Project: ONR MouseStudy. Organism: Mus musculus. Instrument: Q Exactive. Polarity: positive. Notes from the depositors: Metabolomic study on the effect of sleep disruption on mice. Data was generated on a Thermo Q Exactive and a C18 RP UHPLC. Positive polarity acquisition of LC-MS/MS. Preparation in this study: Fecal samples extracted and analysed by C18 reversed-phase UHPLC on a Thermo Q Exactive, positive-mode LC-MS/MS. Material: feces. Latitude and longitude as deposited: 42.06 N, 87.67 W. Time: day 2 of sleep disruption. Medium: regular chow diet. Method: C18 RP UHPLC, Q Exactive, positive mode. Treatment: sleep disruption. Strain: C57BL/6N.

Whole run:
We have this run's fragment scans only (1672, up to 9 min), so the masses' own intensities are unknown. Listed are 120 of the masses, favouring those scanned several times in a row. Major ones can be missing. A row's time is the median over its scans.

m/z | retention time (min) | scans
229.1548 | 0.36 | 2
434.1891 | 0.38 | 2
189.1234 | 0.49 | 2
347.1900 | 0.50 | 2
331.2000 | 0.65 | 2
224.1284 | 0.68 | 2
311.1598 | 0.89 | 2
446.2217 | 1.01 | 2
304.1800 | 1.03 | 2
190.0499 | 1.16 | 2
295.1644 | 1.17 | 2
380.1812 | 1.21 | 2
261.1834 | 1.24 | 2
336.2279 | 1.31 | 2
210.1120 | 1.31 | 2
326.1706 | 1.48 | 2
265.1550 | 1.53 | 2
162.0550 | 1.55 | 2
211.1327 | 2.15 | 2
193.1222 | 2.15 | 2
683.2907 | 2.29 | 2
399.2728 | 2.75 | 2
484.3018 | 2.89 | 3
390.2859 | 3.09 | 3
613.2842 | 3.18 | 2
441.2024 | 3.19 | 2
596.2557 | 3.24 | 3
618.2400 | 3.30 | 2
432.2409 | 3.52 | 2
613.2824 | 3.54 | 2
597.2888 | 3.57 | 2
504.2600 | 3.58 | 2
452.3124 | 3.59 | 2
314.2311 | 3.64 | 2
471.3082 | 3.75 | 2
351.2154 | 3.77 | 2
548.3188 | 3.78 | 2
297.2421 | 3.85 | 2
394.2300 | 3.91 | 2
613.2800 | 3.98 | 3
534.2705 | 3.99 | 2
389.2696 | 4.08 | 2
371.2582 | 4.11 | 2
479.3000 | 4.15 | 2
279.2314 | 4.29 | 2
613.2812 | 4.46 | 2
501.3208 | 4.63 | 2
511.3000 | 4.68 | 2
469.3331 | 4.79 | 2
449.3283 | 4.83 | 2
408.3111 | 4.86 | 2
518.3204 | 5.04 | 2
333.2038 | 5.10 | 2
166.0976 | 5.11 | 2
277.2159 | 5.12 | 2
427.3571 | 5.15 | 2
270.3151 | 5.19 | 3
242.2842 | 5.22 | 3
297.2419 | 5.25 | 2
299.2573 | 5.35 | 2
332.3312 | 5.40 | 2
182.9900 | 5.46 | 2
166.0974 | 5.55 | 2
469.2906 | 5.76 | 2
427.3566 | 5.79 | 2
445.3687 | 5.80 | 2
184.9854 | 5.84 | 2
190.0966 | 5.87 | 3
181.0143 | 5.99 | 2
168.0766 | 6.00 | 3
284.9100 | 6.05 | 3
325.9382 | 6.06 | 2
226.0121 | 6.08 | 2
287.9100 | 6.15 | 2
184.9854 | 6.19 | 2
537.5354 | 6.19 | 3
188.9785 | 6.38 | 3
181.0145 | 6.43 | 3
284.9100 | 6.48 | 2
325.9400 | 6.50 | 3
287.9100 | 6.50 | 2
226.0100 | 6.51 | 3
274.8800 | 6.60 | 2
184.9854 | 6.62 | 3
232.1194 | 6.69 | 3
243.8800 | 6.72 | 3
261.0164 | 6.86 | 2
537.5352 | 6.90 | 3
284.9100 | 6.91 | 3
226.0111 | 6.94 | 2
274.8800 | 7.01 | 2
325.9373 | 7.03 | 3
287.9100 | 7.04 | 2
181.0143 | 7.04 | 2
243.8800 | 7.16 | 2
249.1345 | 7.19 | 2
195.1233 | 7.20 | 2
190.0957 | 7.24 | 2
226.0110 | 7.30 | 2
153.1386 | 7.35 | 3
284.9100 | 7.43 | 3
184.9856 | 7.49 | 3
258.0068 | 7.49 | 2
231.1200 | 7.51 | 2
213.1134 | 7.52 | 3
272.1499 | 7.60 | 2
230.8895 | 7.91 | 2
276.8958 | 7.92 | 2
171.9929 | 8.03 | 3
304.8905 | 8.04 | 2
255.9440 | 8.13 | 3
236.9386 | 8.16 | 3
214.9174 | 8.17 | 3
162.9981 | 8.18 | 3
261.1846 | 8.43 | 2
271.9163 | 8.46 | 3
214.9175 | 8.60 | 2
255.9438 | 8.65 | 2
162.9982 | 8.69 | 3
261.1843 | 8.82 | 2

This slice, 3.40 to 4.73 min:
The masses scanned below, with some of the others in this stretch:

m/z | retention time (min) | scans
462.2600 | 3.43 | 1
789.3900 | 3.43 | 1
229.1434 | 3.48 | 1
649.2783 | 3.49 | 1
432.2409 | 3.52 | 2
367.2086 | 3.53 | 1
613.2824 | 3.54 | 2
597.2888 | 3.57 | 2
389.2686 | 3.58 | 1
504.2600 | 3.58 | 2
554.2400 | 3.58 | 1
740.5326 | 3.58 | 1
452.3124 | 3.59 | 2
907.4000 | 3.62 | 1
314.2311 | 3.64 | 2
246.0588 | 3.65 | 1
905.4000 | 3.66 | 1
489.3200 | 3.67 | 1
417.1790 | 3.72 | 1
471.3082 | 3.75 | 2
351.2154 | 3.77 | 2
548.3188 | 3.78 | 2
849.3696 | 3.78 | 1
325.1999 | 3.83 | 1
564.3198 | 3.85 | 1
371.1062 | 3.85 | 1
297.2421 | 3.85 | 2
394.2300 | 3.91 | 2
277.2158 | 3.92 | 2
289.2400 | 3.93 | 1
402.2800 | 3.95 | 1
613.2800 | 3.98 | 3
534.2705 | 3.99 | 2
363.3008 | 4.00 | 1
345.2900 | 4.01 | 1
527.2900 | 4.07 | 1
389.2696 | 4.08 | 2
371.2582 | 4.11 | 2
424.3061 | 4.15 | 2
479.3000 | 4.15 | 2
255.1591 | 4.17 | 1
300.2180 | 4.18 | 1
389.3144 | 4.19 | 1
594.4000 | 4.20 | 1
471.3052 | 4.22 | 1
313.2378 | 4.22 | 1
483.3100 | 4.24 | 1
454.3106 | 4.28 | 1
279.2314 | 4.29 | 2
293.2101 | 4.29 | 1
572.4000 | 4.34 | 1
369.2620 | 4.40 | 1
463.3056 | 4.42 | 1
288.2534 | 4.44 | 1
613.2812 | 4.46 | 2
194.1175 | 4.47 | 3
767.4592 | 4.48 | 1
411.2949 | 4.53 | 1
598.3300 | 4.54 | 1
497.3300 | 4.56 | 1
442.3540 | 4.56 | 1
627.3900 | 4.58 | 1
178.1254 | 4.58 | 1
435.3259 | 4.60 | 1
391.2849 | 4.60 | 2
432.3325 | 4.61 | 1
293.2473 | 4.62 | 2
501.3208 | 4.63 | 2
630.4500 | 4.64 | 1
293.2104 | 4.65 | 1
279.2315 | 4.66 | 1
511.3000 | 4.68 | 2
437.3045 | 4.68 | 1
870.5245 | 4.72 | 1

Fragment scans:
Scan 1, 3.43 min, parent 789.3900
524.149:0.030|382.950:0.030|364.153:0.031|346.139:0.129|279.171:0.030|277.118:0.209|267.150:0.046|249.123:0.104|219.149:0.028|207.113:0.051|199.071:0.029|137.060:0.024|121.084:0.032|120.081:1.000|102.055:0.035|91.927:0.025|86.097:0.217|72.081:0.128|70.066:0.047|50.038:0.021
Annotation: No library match. Formula: undetermined. By mass alone: 120.081 C8H10N+, 86.097 C5H12N+, 72.081 C4H10N+. Possible markers: 120.081 (phenylalanine immonium), 86.097 (leucine or isoleucine immonium).

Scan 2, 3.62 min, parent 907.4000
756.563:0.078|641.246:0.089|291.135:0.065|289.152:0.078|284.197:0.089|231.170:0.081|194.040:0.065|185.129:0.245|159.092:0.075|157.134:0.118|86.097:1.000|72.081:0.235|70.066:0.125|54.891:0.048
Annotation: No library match. Formula: undetermined. By mass alone: 86.097 C5H12N+, 72.081 C4H10N+, 70.066 C4H8N+. Possible markers: 86.097 (leucine or isoleucine immonium).

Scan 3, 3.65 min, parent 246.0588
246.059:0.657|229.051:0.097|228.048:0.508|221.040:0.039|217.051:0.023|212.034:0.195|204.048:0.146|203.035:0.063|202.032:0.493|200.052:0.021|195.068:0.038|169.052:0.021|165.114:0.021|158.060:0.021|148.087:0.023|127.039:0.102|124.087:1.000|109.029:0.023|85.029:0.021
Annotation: Composition C13H12NO2S+; not identified further. This scan alone may not settle the call.

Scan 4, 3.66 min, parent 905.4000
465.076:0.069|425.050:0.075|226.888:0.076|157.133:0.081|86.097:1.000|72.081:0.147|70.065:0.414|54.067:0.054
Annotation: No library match. Formula: undetermined. By mass alone: 86.097 C5H12N+, 72.081 C4H10N+, 70.065 C4H8N+. Possible markers: 86.097 (leucine or isoleucine immonium), 70.065 (proline immonium).

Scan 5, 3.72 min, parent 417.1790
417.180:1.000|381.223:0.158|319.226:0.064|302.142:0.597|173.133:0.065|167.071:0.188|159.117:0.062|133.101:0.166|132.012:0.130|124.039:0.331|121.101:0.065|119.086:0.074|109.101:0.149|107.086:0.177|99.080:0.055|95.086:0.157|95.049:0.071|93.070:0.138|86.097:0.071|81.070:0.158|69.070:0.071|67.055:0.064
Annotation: Ion C23H26N2NaO4+, likely [M+Na]+ of C23H26N2O4; structure open. This ion alone may not settle the call.
Annotated peaks: 67.055: C5H7+; 69.070: C5H9+; 81.070: C6H9+; 86.097: C5H12N+; 93.070: C7H9+; 95.049: C6H7O+; 95.086: C7H11+; 99.080: C6H11O+; 107.086: C8H11+; 109.101: C8H13+; 119.086: C9H11+; 121.101: C9H13+; 124.039: C6H6NO2+; 133.101: C10H13+; 159.117: C12H15+; 167.071: C9H11O3+; 173.133: C13H17+; 302.142: C20H18N2O+•; 417.180: C23H26N2NaO4+ (precursor)

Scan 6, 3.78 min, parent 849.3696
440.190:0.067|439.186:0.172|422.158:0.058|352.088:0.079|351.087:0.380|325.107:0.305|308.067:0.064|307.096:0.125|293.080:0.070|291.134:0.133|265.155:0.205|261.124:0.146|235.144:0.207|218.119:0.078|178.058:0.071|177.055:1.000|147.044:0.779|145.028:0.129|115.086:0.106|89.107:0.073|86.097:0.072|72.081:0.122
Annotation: Ion formula probably C47H53N4O11+.
Annotated peaks: 72.081: C4H10N+; 86.097: C5H12N+; 89.107: C4H13N2+; 115.086: C5H11N2O+; 145.028: C9H5O2+; 147.044: C9H7O2+; 177.055: C10H9O3+; 218.119: C13H16NO2+; 235.144: C13H19N2O2+; 261.124: C14H17N2O3+; 265.155: C14H21N2O3+; 291.134: C15H19N2O4+; 308.067: C16H10N3O4+; 439.186: C24H27N2O6+

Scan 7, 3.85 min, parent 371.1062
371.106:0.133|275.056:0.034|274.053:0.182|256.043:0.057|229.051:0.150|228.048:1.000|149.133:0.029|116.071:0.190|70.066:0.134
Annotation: Ion formula probably C19H19N2O4S+. Class: Carboxylic acids and derivatives.
Annotated peaks: 70.066: C4H8N+; 116.071: C5H10NO2+; 228.048: C13H10NOS+; 256.043: C14H10NO2S+; 274.053: C14H12NO3S+; 371.106: C19H19N2O4S+ (precursor)

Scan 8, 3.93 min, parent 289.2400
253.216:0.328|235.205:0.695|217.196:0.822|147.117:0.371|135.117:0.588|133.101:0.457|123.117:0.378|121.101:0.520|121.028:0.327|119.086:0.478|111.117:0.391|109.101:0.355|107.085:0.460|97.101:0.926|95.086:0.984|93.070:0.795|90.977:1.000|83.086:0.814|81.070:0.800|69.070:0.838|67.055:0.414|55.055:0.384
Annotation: Composition C16H33O4+; not identified further. Class: Fatty Acyls.
Annotated peaks: 55.055: C4H7+; 67.055: C5H7+; 69.070: C5H9+; 81.070: C6H9+; 83.086: C6H11+; 93.070: C7H9+; 95.086: C7H11+; 97.101: C7H13+; 107.085: C8H11+; 109.101: C8H13+; 111.117: C8H15+; 119.086: C9H11+; 121.101: C9H13+; 123.117: C9H15+; 133.101: C10H13+; 135.117: C10H15+; 147.117: C11H15+; 217.196: C16H25+; 235.205: C16H27O+; 253.216: C16H29O2+

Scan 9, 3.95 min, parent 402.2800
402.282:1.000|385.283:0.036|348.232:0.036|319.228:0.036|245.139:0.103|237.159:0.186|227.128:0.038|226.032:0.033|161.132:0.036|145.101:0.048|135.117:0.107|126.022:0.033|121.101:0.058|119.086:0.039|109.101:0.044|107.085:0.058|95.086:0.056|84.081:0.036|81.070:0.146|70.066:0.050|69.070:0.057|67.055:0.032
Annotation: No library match. Formula: undetermined. By mass alone: 161.132 C12H17+, 145.101 C11H13+, 135.117 C10H15+, 121.101 C9H13+, 119.086 C9H11+, 109.101 C8H13+, 107.085 C8H11+, 95.086 C7H11+, 84.081 C5H10N+, 81.070 C6H9+, 70.066 C4H8N+, 69.070 C5H9+, 67.055 C5H7+. Possible markers: 84.081 (lysine or pipecolate immonium), 70.066 (proline immonium).

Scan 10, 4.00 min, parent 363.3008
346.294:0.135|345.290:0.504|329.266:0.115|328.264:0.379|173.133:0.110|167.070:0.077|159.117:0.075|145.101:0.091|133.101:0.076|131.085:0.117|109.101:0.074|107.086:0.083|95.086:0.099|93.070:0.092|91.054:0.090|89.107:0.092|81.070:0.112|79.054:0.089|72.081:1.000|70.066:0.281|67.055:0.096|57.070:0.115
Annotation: Ion formula probably C22H39N2O2+. This ion alone may not settle the call.
Annotated peaks: 57.070: C4H9+; 67.055: C5H7+; 70.066: C4H8N+; 72.081: C4H10N+; 79.054: C6H7+; 81.070: C6H9+; 89.107: C4H13N2+; 91.054: C7H7+; 93.070: C7H9+; 95.086: C7H11+; 107.086: C8H11+; 109.101: C8H13+; 131.085: C10H11+; 133.101: C10H13+; 145.101: C11H13+; 159.117: C12H15+; 173.133: C13H17+; 328.264: C22H34NO+; 345.290: C22H37N2O+

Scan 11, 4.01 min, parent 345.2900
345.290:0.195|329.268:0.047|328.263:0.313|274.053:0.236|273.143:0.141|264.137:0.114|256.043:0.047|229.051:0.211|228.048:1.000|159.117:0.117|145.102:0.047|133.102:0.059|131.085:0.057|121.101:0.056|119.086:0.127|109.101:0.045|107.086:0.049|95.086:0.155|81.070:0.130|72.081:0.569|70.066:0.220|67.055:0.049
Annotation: Ion formula probably C22H37N2O+.

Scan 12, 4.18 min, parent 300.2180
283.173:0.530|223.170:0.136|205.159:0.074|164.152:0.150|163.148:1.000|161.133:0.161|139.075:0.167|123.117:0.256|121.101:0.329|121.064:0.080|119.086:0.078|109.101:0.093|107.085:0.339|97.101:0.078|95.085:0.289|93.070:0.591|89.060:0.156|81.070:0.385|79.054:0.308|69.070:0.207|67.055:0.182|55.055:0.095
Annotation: Ion C16H30NO4+, likely [M+NH4]+ of C16H26O4; structure open. This scan alone may not settle the call.
Annotated peaks: 55.055: C4H7+; 67.055: C5H7+; 69.070: C5H9+; 79.054: C6H7+; 81.070: C6H9+; 93.070: C7H9+; 95.085: C7H11+; 97.101: C7H13+; 107.085: C8H11+; 109.101: C8H13+; 119.086: C9H11+; 121.064: C8H9O+; 121.101: C9H13+; 123.117: C9H15+; 139.075: C8H11O2+; 161.133: C12H17+; 163.148: C12H19+; 205.159: C14H21O+; 223.170: C14H23O2+

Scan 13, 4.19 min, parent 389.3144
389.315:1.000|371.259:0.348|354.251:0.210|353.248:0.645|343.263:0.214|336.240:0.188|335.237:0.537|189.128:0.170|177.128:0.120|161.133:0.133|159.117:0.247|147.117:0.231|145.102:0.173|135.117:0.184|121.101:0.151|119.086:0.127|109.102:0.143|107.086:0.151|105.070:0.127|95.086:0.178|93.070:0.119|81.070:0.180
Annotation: Composition C22H42N2NaO2+; not identified further. This ion alone may not settle the call.
Annotated peaks: 81.070: C6H9+; 93.070: C7H9+; 95.086: C7H11+; 105.070: C8H9+; 107.086: C8H11+; 109.102: C8H13+; 119.086: C9H11+; 121.101: C9H13+; 135.117: C10H15+; 145.102: C11H13+; 147.117: C11H15+; 159.117: C12H15+; 161.133: C12H17+; 177.128: C12H17O+; 189.128: C13H17O+; 343.263: C21H36NaO2+; 389.315: C22H42N2NaO2+ (precursor)

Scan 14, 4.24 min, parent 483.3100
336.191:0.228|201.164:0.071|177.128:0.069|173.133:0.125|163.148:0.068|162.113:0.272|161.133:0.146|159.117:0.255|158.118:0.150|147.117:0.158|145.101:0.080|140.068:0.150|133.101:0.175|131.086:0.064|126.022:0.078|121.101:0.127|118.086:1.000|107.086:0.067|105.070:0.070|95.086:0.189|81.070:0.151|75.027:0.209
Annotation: Ion formula probably C30H43O5+. This ion alone may not settle the call. Some main peaks are unassigned, so the spectrum may be mixed.

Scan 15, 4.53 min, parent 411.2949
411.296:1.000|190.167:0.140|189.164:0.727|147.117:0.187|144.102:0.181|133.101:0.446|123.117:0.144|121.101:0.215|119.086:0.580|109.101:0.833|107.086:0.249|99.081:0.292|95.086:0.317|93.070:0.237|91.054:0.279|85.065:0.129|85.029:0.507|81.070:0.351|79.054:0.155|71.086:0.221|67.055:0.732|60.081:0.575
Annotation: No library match. Formula: undetermined. By mass alone: 147.117 C11H15+, 133.101 C10H13+, 123.117 C9H15+, 121.101 C9H13+, 119.086 C9H11+, 109.101 C8H13+, 107.086 C8H11+, 95.086 C7H11+, 93.070 C7H9+, 91.054 C7H7+, 85.029 C4H5O2+, 81.070 C6H9+, 79.054 C6H7+, 71.086 C5H11+, 67.055 C5H7+, 60.081 C3H10N+. Possible markers: 91.054 (benzyl or tropylium), 85.029 (the acylcarnitine marker).

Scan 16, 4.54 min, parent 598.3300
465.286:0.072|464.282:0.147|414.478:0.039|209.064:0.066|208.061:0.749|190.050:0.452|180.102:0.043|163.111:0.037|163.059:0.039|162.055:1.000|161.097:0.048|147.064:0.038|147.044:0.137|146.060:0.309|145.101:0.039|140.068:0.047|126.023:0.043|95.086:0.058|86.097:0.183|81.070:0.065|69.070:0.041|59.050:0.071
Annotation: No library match. Formula: undetermined. By mass alone: 95.086 C7H11+, 86.097 C5H12N+, 81.070 C6H9+, 59.050 C3H7O+. Possible markers: 86.097 (leucine or isoleucine immonium).

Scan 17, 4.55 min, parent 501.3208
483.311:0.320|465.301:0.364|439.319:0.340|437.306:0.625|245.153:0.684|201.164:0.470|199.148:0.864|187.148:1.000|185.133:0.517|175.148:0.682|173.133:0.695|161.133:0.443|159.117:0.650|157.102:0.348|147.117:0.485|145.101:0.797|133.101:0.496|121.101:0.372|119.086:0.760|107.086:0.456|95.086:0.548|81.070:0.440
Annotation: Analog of ilexgeninA (CC1CCC2(C(=O)O)CCC3(C)C(=CCC4C5(C)CCC(O)C(C)(C(=O)O)C5CCC43C)C2C1(C)O); mass difference -2.0157, -H2. That gives C30H44O6 ([M+H]+). Probably two fewer hydrogens (one more ring or double bond); the site is not known. The link is tentative.
Annotated peaks: 81.070: C6H9+; 95.086: C7H11+; 107.086: C8H11+; 119.086: C9H11+; 121.101: C9H13+; 133.101: C10H13+; 145.101: C11H13+; 147.117: C11H15+; 157.102: C12H13+; 159.117: C12H15+; 161.133: C12H17+; 173.133: C13H17+; 175.148: C13H19+; 185.133: C14H17+; 187.148: C14H19+; 199.148: C15H19+; 201.164: C15H21+; 245.153: C16H21O2+; 437.306: C29H41O3+; 439.319: C29H43O3+; 465.301: C30H41O4+; 483.311: C30H43O5+

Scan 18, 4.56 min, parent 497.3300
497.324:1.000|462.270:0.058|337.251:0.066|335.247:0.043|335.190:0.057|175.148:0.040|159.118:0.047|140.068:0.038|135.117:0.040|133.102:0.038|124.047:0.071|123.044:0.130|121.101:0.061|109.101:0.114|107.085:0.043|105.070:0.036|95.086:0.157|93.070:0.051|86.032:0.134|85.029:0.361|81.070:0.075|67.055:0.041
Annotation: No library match. Formula: undetermined. By mass alone: 159.118 C12H15+, 135.117 C10H15+, 133.102 C10H13+, 121.101 C9H13+, 109.101 C8H13+, 107.085 C8H11+, 105.070 C8H9+, 95.086 C7H11+, 93.070 C7H9+, 85.029 C4H5O2+, 81.070 C6H9+, 67.055 C5H7+.

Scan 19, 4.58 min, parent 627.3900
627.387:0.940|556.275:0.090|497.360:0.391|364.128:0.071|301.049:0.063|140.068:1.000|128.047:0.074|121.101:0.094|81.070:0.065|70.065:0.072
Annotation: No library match. Formula: undetermined. By mass alone: 121.101 C9H13+, 81.070 C6H9+, 70.065 C4H8N+.

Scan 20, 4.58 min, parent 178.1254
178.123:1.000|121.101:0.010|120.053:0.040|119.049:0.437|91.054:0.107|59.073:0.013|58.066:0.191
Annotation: Ion C11H16NO+, likely [M+H]+ of C11H15NO; structure open.
Annotated peaks: 58.066: C3H8N+; 91.054: C7H7+; 119.049: C8H7O+; 178.123: C11H16NO+ (precursor)

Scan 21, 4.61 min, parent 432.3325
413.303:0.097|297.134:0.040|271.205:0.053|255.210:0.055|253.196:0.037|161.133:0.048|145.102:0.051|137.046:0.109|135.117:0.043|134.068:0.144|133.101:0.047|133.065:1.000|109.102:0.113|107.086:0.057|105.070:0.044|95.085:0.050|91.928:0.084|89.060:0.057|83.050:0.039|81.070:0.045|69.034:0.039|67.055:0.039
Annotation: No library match. Formula candidates: C23H46NO6+ 0.17. By mass alone: 145.102 C11H13+, 109.102 C8H13+, 107.086 C8H11+, 95.085 C7H11+, 89.060 C4H9O2+.

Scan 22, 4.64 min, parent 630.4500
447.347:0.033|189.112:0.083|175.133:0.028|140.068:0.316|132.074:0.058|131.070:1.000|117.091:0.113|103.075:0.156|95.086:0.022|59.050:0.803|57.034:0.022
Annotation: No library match. Formula candidates: C32H66NNaO7P+ 0.18. By mass alone: 59.050 C3H7O+.

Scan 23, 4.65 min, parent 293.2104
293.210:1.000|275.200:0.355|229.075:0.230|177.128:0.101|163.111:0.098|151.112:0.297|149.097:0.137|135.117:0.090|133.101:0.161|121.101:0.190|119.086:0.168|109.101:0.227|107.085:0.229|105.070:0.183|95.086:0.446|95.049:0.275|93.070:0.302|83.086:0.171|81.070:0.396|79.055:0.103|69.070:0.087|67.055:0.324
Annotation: Composition C18H29O3+; not identified further. Class: Fatty Acyls.
Annotated peaks: 67.055: C5H7+; 69.070: C5H9+; 79.055: C6H7+; 81.070: C6H9+; 83.086: C6H11+; 93.070: C7H9+; 95.049: C6H7O+; 95.086: C7H11+; 105.070: C8H9+; 107.085: C8H11+; 109.101: C8H13+; 119.086: C9H11+; 121.101: C9H13+; 133.101: C10H13+; 135.117: C10H15+; 149.097: C10H13O+; 151.112: C10H15O+; 163.111: C11H15O+; 177.128: C12H17O+; 275.200: C18H27O2+; 293.210: C18H29O3+ (precursor)

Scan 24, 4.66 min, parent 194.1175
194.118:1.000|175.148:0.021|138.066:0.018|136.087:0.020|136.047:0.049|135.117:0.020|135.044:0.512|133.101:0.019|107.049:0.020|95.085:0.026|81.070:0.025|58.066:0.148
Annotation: Composition C11H16NO2+; not identified further.
Annotated peaks: 58.066: C3H8N+; 81.070: C6H9+; 95.085: C7H11+; 135.044: C8H7O2+; 194.118: C11H16NO2+ (precursor)

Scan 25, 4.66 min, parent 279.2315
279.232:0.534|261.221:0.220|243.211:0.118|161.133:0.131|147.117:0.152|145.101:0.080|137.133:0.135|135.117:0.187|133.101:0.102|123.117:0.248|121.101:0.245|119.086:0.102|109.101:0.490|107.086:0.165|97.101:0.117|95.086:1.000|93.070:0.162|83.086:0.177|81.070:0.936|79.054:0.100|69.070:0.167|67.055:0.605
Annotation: Composition C18H31O2+; not identified further. Class: Fatty Acyls.
Annotated peaks: 67.055: C5H7+; 69.070: C5H9+; 79.054: C6H7+; 81.070: C6H9+; 83.086: C6H11+; 93.070: C7H9+; 95.086: C7H11+; 97.101: C7H13+; 107.086: C8H11+; 109.101: C8H13+; 119.086: C9H11+; 121.101: C9H13+; 123.117: C9H15+; 133.101: C10H13+; 135.117: C10H15+; 137.133: C10H17+; 145.101: C11H13+; 147.117: C11H15+; 161.133: C12H17+; 243.211: C18H27+; 261.221: C18H29O+; 279.232: C18H31O2+ (precursor)

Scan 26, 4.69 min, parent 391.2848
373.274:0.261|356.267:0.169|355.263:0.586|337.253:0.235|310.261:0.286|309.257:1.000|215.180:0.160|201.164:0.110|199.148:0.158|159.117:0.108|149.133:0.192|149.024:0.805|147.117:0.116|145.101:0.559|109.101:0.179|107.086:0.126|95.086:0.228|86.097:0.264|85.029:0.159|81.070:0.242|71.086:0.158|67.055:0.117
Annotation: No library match. Formula: undetermined. Mass differences fit H2O to 373.274, 2 H2O to 355.263, 3 H2O to 337.253. By mass alone: 159.117 C12H15+, 149.133 C11H17+, 147.117 C11H15+, 145.101 C11H13+, 109.101 C8H13+, 107.086 C8H11+, 95.086 C7H11+, 86.097 C5H12N+, 85.029 C4H5O2+, 81.070 C6H9+, 71.086 C5H11+, 67.055 C5H7+. Possible markers: 86.097 (leucine or isoleucine immonium).

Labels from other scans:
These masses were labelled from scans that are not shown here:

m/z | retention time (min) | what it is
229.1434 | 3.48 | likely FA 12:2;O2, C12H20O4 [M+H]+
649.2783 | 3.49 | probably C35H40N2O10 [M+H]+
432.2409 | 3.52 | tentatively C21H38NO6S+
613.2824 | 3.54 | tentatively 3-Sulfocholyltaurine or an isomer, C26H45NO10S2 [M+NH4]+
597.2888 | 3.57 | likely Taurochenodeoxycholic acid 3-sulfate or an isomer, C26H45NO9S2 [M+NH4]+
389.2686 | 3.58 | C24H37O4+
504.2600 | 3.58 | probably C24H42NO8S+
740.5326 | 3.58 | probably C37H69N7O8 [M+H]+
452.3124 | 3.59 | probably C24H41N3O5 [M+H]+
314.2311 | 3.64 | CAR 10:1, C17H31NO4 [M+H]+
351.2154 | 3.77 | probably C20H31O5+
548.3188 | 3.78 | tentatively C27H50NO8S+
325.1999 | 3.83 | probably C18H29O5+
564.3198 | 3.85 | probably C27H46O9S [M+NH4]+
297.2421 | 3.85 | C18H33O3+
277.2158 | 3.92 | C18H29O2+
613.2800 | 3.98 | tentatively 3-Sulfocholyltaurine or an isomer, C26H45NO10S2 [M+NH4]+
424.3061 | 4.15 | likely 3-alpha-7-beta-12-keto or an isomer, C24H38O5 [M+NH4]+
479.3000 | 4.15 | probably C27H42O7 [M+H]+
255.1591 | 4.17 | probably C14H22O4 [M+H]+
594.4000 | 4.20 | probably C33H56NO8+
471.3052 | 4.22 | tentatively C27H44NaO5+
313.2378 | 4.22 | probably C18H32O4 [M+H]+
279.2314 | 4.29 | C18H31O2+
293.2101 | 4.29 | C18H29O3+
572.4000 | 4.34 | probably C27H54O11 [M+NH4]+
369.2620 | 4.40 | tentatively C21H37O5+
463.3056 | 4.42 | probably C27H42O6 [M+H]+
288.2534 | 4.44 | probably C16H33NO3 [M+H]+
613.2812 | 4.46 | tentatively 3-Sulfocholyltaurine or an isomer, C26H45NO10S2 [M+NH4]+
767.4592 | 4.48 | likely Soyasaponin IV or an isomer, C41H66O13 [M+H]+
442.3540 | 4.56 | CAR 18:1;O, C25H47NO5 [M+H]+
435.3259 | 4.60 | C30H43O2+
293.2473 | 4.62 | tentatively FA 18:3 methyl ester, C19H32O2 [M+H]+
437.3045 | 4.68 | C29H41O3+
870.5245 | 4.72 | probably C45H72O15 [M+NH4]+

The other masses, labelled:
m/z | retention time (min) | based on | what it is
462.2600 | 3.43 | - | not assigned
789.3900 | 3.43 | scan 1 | not assigned
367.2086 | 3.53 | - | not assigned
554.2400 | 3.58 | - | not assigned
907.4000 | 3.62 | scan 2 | not assigned
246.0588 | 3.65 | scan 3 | probably C13H12NO2S+
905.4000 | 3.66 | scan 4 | not assigned
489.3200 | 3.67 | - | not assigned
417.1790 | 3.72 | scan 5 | probably C23H26N2O4 [M+Na]+
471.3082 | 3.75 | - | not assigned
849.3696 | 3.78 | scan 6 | tentatively C47H53N4O11+
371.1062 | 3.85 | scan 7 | tentatively C19H19N2O4S+
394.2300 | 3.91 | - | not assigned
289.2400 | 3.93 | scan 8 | C16H33O4+
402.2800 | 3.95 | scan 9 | not assigned
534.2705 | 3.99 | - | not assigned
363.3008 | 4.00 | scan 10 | tentatively C22H39N2O2+
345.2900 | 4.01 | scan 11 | tentatively C22H37N2O+
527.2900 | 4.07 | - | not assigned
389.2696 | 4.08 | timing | probably [M+H-H2O]+ of the molecule that gives 424.3061 (likely 3-alpha-7-beta-12-keto or an isomer)
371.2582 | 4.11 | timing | probably [M+H-2H2O]+ of the molecule that gives 424.3061 (likely 3-alpha-7-beta-12-keto or an isomer)
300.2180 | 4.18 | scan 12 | probably C16H26O4 [M+NH4]+
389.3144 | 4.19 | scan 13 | probably C22H42N2NaO2+
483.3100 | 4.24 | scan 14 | tentatively C30H43O5+ (the spectrum may be mixed)
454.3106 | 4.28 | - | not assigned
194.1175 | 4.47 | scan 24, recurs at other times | C11H16NO2+ (perhaps background, or a peak's tail)
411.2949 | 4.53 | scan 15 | not assigned
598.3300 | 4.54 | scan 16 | not assigned
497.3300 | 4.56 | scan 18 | not assigned
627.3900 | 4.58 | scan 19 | not assigned
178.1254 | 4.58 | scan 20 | probably C11H15NO [M+H]+
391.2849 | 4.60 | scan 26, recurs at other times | not assigned (perhaps background, or a peak's tail)
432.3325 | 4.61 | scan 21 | not assigned
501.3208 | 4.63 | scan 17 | probably C30H44O6 [M+H]+
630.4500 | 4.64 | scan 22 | not assigned
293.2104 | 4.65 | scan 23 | C18H29O3+
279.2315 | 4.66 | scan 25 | C18H31O2+
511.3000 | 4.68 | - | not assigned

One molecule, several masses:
- At 4.15 min, 3 masses probably come from one molecule, likely 3-alpha-7-beta-12-keto or an isomer (C24H38O5): 424.3061 [M+NH4]+, 389.2696 [M+H-H2O]+ and 371.2582 [M+H-2H2O]+.